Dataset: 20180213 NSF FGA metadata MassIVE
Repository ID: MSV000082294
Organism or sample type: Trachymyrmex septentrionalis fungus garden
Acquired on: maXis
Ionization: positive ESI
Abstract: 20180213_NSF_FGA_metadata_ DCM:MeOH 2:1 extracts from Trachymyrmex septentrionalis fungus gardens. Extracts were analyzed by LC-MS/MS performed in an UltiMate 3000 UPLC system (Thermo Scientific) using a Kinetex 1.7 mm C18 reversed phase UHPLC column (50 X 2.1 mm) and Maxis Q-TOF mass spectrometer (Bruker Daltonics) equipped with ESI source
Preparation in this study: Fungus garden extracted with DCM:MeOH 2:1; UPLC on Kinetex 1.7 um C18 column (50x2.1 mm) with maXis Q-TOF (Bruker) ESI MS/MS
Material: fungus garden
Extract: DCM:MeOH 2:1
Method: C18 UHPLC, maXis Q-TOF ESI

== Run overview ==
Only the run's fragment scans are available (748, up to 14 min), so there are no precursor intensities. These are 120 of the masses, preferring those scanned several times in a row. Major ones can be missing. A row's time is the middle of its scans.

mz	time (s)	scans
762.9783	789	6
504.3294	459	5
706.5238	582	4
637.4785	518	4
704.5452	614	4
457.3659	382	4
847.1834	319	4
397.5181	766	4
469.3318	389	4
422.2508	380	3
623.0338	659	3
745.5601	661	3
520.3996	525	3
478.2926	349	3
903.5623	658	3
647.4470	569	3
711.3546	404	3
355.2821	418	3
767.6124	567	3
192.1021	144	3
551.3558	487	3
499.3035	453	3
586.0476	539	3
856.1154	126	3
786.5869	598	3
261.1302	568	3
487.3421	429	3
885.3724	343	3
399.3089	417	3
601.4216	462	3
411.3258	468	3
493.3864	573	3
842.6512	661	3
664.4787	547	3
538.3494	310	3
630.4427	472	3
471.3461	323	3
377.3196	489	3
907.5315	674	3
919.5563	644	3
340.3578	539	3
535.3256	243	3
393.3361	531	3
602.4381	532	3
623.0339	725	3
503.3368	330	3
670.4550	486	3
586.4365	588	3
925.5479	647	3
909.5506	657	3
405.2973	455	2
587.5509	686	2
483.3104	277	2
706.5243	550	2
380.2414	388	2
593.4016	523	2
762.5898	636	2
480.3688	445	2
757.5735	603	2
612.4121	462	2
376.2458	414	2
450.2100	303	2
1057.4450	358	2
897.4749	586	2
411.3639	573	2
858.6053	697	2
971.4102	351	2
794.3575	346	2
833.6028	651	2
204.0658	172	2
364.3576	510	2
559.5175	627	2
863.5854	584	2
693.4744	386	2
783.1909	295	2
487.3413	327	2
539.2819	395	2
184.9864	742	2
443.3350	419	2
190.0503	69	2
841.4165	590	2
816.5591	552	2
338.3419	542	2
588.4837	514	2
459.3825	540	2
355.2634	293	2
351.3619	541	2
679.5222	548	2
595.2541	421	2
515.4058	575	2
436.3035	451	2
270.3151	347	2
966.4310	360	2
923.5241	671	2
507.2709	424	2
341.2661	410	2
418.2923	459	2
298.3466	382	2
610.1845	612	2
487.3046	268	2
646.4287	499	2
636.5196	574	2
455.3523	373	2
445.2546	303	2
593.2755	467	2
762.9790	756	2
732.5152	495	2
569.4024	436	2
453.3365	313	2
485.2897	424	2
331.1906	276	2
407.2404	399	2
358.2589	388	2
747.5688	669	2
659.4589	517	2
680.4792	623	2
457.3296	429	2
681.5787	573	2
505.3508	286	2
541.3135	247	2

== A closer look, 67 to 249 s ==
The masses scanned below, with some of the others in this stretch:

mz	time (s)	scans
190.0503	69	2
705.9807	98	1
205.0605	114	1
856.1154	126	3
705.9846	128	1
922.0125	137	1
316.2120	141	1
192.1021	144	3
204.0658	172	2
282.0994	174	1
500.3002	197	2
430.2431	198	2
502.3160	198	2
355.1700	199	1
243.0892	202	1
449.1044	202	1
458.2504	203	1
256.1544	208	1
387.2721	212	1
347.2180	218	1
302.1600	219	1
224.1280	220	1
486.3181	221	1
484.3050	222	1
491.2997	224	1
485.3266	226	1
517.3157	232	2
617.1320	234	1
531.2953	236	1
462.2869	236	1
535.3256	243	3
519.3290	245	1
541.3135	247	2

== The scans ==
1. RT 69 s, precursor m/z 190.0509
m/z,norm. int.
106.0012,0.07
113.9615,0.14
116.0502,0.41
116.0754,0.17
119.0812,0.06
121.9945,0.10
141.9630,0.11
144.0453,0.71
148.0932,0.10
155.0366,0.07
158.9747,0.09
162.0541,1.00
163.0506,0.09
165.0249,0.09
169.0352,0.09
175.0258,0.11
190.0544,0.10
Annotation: Likely Kynurenic acid, O=C(O)c1cc(=O)c2ccccc2[nH]1 (C10H7NO3, [M+H]+). Estimated probability 0.74. Class: Quinolines and derivatives. This scan alone may not settle the call.
Chance of each structure for C10H7NO3 [M+H]+: Kynurenic acid, O=C(O)c1cc(=O)c2ccccc2[nH]1, p=0.74 | 8-hydroxy-2-quinolinecarboxylic acid, O=C(O)c1ccc2cccc(O)c2n1, p=0.05 | something else, p=0.21
Peak formulas, by exact mass: 162.0541 = C9H8NO2+ loss of CO | 144.0453 = C9H6NO+ loss of CH2O2 | 116.0502 = C8H6N+ loss of C2H2O3

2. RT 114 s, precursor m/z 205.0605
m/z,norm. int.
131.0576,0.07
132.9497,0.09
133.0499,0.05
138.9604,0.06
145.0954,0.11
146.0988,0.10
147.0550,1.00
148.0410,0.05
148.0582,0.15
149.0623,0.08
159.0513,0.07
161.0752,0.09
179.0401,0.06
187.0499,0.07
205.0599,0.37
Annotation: Ranked ion formulas (unconfirmed): C10H9N2O3+, score 0.73. Top candidate: [M+H]+ of C10H8N2O3. Assuming C10H9N2O3+: assigned product ions: 187.0499 C10H7N2O2+, 147.0550 C8H7N2O+.

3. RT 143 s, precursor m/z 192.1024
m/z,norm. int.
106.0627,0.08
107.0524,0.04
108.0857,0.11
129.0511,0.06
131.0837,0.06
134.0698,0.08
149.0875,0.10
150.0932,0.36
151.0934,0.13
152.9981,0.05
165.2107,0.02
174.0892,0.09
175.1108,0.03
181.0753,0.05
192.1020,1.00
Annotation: Ion formula C11H14NO2+; adduct and structure open. This scan alone may not settle the call.

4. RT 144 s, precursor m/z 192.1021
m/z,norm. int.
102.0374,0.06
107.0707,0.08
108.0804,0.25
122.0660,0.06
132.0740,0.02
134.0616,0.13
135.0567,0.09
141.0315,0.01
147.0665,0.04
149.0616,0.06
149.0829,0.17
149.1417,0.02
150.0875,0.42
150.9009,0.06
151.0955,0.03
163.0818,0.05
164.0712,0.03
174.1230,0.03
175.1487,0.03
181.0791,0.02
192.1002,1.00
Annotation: Ion formula C11H14NO2+; adduct and structure open.

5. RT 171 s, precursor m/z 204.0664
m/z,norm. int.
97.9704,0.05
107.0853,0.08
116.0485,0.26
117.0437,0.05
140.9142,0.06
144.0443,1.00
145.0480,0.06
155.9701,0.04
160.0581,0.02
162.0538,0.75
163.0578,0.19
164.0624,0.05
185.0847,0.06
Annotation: Precursor loses C2H4O2 to 144.0443. Ranked ion formulas (unconfirmed): C11H10NO3+, score 0.59. Top candidate: [M+H]+ of C11H9NO3. Assuming C11H10NO3+: assigned ions: 162.0538 C9H8NO2+, 144.0443 C9H6NO+, 116.0485 C8H6N+.

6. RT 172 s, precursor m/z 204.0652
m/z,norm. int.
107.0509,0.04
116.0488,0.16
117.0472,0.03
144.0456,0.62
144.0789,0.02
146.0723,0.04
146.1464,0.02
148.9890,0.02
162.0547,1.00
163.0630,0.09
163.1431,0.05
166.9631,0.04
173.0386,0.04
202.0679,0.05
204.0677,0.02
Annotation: Ion formula probably C11H10NO3+. This spectrum alone may not be enough to confirm it. Estimated probability 0.66.
Peak formulas, by exact mass: 162.0547 = C9H8NO2+ loss of C2H2O | 116.0488 = C8H6N+ loss of C3H4O3

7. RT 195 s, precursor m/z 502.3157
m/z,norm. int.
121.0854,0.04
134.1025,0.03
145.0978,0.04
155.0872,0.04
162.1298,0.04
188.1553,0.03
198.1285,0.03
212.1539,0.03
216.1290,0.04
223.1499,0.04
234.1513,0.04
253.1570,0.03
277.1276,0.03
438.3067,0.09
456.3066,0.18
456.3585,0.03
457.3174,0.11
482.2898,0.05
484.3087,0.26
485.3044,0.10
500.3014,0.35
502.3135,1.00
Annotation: Ion formula probably C29H44NO6+.

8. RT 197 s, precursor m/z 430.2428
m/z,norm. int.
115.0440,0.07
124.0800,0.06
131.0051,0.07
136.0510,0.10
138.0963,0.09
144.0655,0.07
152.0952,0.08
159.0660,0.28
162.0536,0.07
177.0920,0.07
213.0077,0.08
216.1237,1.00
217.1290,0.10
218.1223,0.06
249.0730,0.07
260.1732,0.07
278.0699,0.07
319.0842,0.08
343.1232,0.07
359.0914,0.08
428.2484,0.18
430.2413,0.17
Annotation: Likely COC(=O)CCC(=O)OCCN1C(C)(C)CC(OC(=O)CCC(=O)OC)CC1(C)C (C21H35NO8, [M+H]+). This scan alone may not settle the call. Estimated probability 0.73.
Chance of each structure for C21H35NO8 [M+H]+: COC(=O)CCC(=O)OCCN1C(C)(C)CC(OC(=O)CCC(=O)OC)CC1(C)C, p=0.73 | something else, p=0.27
Peak formulas, by exact mass: 430.2413 = precursor | 216.1237 = C10H18NO4+ | 177.0920 = C11H13O2+ | 162.0536 = C9H8NO2+ | 159.0660 = C7H11O4+ (piece *CCOC(=O)CCC(=O)OC) | 144.0655 = C6H10NO3+

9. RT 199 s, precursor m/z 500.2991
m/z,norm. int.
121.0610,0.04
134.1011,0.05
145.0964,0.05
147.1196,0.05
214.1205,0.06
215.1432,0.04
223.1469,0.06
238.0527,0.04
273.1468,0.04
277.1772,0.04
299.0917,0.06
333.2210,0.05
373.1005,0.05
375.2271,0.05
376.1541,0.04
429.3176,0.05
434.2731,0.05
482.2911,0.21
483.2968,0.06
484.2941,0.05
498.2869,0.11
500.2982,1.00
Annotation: Precursor loses H2O to 482.2911. Low-mass fragments fit 145.0964 C6H13N2O2+. Ranked ion formulas (unconfirmed): C26H46NO6S+, score 0.23.

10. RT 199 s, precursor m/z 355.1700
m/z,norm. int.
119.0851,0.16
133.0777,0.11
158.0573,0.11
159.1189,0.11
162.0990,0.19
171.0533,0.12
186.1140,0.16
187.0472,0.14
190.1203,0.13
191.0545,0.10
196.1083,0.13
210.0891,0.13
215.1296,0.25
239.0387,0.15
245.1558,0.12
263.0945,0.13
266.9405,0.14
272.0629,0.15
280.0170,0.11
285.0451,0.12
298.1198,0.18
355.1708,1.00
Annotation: Likely formula C12H24N6O5 ([M+Na]+, ion C12H24N6NaO5+). This ion alone may not settle the call. Estimated probability 0.87.
Peak formulas, by exact mass: 355.1708 = precursor | 245.1558 = C8H22N4NaO3+ | 239.0387 = C6H8N4NaO5+ | 196.1083 = C9H14N3O2+ | 158.0573 = C8H9NNaO+

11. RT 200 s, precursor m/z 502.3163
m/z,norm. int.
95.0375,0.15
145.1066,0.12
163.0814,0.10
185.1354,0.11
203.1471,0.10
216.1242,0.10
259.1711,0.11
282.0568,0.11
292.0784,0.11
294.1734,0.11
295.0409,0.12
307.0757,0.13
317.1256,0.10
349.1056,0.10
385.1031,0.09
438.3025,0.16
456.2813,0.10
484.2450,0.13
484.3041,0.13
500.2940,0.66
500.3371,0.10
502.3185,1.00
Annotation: Precursor loses H2O to 484.3041, CH2O2 + H2O to 438.3025.

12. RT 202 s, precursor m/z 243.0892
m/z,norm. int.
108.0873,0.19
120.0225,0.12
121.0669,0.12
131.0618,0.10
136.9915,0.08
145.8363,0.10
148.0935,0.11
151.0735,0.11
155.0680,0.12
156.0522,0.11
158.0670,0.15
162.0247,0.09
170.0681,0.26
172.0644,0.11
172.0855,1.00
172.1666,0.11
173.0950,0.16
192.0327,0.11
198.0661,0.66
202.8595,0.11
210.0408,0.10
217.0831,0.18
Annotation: Tentatively lumichrome, Cc1cc2nc3[nH]c(=O)[nH]c(=O)c3nc2cc1C (C12H10N4O2, [M+H]+). Estimated probability 0.57. Class: Pteridines and derivatives.
Chance of each structure for C12H10N4O2 [M+H]+: lumichrome, Cc1cc2nc3[nH]c(=O)[nH]c(=O)c3nc2cc1C, p=0.57 | something else, p=0.43
Peak formulas, by exact mass: 198.0661 = C11H8N3O+ loss of CH3NO | 172.0855 = C10H10N3+ loss of C2HNO2

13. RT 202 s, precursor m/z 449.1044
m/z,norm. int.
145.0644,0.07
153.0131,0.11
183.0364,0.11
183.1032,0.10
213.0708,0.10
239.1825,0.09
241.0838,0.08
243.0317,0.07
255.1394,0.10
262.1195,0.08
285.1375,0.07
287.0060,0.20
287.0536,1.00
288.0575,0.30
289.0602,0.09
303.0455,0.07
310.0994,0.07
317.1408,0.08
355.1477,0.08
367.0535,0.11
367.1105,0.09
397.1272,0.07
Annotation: Ion formula probably C21H21O11+. Estimated probability 0.55.
Peak formulas, by exact mass: 287.0536 = C15H11O6+ | 255.1394 = C17H19O2+ | 241.0838 = C15H13O3+ | 213.0708 = C17H9+ | 145.0644 = C10H9O+

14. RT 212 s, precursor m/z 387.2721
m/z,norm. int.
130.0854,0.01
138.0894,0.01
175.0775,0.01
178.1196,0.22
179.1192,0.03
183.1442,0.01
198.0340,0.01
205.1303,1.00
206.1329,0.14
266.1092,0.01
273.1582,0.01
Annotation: Ion formula C20H36N4NaO2+; adduct and structure open. Estimated probability 0.98.
Peak formulas, by exact mass: 205.1303 = C10H18N2NaO+ | 178.1196 = C9H17NNaO+

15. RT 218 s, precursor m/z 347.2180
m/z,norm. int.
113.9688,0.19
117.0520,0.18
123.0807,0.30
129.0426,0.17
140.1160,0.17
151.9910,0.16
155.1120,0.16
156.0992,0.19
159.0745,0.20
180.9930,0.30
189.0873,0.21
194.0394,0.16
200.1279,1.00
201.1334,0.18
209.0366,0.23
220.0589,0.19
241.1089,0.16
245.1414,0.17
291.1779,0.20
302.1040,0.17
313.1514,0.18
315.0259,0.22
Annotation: Unknown.

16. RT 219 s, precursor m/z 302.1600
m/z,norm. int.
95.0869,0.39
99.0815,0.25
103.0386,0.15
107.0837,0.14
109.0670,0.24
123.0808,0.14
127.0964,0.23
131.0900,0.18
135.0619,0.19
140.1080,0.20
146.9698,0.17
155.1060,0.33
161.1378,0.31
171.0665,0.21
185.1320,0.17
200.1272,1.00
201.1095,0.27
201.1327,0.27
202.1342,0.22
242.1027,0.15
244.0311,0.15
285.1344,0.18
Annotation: Precursor loses NH3 to 285.1344, C6H10O5 to 140.1080, C8H13NO5 to 99.0815. Low-mass fragments fit 140.1080 C8H14NO+, 103.0386 C4H7O3+, 99.0815 C6H11O+.

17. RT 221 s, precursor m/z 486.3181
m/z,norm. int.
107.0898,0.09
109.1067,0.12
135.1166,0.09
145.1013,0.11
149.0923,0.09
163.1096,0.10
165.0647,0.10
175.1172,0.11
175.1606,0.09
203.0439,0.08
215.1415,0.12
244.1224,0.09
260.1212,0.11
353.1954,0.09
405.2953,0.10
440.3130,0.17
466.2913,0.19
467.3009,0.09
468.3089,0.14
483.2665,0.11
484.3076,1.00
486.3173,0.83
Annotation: Precursor loses H2O to 468.3089, CH2O2 to 440.3130. Low-mass fragments fit 145.1013 C11H13+, 135.1166 C10H15+.

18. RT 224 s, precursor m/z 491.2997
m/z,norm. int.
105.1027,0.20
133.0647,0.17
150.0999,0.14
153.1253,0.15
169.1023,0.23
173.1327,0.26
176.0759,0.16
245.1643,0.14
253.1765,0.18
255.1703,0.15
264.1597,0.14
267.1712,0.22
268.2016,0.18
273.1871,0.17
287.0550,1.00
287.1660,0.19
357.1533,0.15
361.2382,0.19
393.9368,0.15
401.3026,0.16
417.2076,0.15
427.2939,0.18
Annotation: Low-mass fragments fit 173.1327 C13H17+, 105.1027 C4H13N2O+.

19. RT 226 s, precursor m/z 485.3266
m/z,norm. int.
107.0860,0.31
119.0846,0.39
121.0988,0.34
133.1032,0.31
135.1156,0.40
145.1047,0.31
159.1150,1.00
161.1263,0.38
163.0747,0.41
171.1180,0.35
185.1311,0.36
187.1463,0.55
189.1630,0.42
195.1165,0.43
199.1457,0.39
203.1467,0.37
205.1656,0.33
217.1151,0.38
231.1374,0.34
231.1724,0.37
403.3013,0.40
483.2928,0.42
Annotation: Ion formula probably C30H45O5+. Some main peaks are unassigned, so the spectrum may be mixed.

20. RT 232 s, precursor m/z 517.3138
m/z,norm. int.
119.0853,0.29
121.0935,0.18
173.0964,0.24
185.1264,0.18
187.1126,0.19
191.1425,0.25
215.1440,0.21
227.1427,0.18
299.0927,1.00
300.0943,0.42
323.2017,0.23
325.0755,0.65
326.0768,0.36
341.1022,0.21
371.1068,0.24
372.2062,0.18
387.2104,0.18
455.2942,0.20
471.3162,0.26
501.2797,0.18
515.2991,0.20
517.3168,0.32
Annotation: Low-mass fragments fit 119.0853 C9H11+.

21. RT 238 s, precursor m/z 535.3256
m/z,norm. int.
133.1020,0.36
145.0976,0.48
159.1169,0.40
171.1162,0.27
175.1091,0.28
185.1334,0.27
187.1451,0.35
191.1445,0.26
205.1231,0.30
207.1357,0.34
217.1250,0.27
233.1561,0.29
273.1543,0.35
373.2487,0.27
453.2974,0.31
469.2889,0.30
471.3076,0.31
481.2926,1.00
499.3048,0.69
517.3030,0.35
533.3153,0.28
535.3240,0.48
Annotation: Ion formula C30H47O8+; adduct and structure open.

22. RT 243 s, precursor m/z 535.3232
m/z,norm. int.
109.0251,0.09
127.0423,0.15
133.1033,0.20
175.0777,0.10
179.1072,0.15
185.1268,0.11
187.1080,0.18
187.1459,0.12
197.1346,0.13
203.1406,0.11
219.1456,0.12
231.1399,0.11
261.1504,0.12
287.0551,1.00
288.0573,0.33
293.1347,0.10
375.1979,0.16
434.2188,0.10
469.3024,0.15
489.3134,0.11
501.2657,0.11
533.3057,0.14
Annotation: Ion formula probably C30H47O8+. This scan alone may not settle the call.

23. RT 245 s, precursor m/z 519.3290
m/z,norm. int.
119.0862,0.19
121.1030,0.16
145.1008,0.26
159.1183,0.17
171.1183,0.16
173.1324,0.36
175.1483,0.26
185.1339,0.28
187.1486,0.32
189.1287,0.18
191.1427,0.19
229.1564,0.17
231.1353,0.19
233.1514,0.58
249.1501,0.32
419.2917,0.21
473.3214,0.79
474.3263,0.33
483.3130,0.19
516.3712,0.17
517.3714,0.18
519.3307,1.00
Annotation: Ion formula probably C30H47O7+. Estimated probability 0.60.
Peak formulas, by exact mass: 519.3307 = precursor | 483.3130 = C30H43O5+ loss of 2 H2O | 473.3214 = C29H45O5+ loss of CH2O2 | 419.2917 = C29H39O2+ | 249.1501 = C15H21O3+ | 233.1514 = C15H21O2+ | 229.1564 = C16H21O+ | 191.1427 = C13H19O+ | 187.1486 = C14H19+ | 175.1483 = C13H19+ | 173.1324 = C13H17+ | 145.1008 = C11H13+ | 119.0862 = C9H11+

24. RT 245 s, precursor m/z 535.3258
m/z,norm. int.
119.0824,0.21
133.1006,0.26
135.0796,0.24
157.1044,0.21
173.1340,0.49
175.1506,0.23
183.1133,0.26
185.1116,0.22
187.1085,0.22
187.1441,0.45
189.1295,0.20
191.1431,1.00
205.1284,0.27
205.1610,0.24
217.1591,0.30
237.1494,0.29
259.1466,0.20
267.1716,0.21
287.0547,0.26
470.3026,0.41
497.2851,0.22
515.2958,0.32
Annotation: Ion formula C30H47O8+; adduct and structure open. This scan alone may not settle the call.

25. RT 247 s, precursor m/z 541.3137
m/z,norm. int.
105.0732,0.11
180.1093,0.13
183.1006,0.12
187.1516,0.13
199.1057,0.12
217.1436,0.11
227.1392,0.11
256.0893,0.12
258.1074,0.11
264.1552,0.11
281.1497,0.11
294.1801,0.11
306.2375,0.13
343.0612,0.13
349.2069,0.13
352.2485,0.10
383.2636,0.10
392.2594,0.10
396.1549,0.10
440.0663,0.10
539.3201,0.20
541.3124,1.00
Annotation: Ion formula probably C30H46NaO7+. This ion alone may not settle the call.

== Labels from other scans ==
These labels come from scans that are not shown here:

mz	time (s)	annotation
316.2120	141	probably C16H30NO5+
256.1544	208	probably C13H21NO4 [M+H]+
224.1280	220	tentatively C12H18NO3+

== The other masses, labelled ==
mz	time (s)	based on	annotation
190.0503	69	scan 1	likely Kynurenic acid, C10H7NO3 [M+H]+
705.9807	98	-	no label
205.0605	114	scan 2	no label
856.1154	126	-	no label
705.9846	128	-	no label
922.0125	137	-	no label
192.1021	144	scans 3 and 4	probably C11H14NO2+
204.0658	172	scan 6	tentatively C11H10NO3+
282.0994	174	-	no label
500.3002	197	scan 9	no label
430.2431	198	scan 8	likely COC(=O)CCC(=O)OCCN1C(C)(C)CC(OC(=O)CCC(=O)OC)CC1(C)C, C21H35NO8 [M+H]+, usually a lab contaminant
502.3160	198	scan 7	tentatively C29H44NO6+
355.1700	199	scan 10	probably C12H24N6O5 [M+Na]+
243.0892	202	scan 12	tentatively lumichrome, C12H10N4O2 [M+H]+
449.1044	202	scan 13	tentatively C21H21O11+
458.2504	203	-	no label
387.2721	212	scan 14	C20H36N4NaO2+
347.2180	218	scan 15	no label
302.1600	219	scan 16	no label
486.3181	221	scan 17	no label
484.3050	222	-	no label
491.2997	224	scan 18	no label
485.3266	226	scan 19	tentatively C30H45O5+ (the spectrum may be mixed)
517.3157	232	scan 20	no label
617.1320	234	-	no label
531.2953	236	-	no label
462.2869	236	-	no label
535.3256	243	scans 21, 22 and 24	probably C30H47O8+
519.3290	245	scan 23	tentatively C30H47O7+
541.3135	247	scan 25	tentatively C30H46NaO7+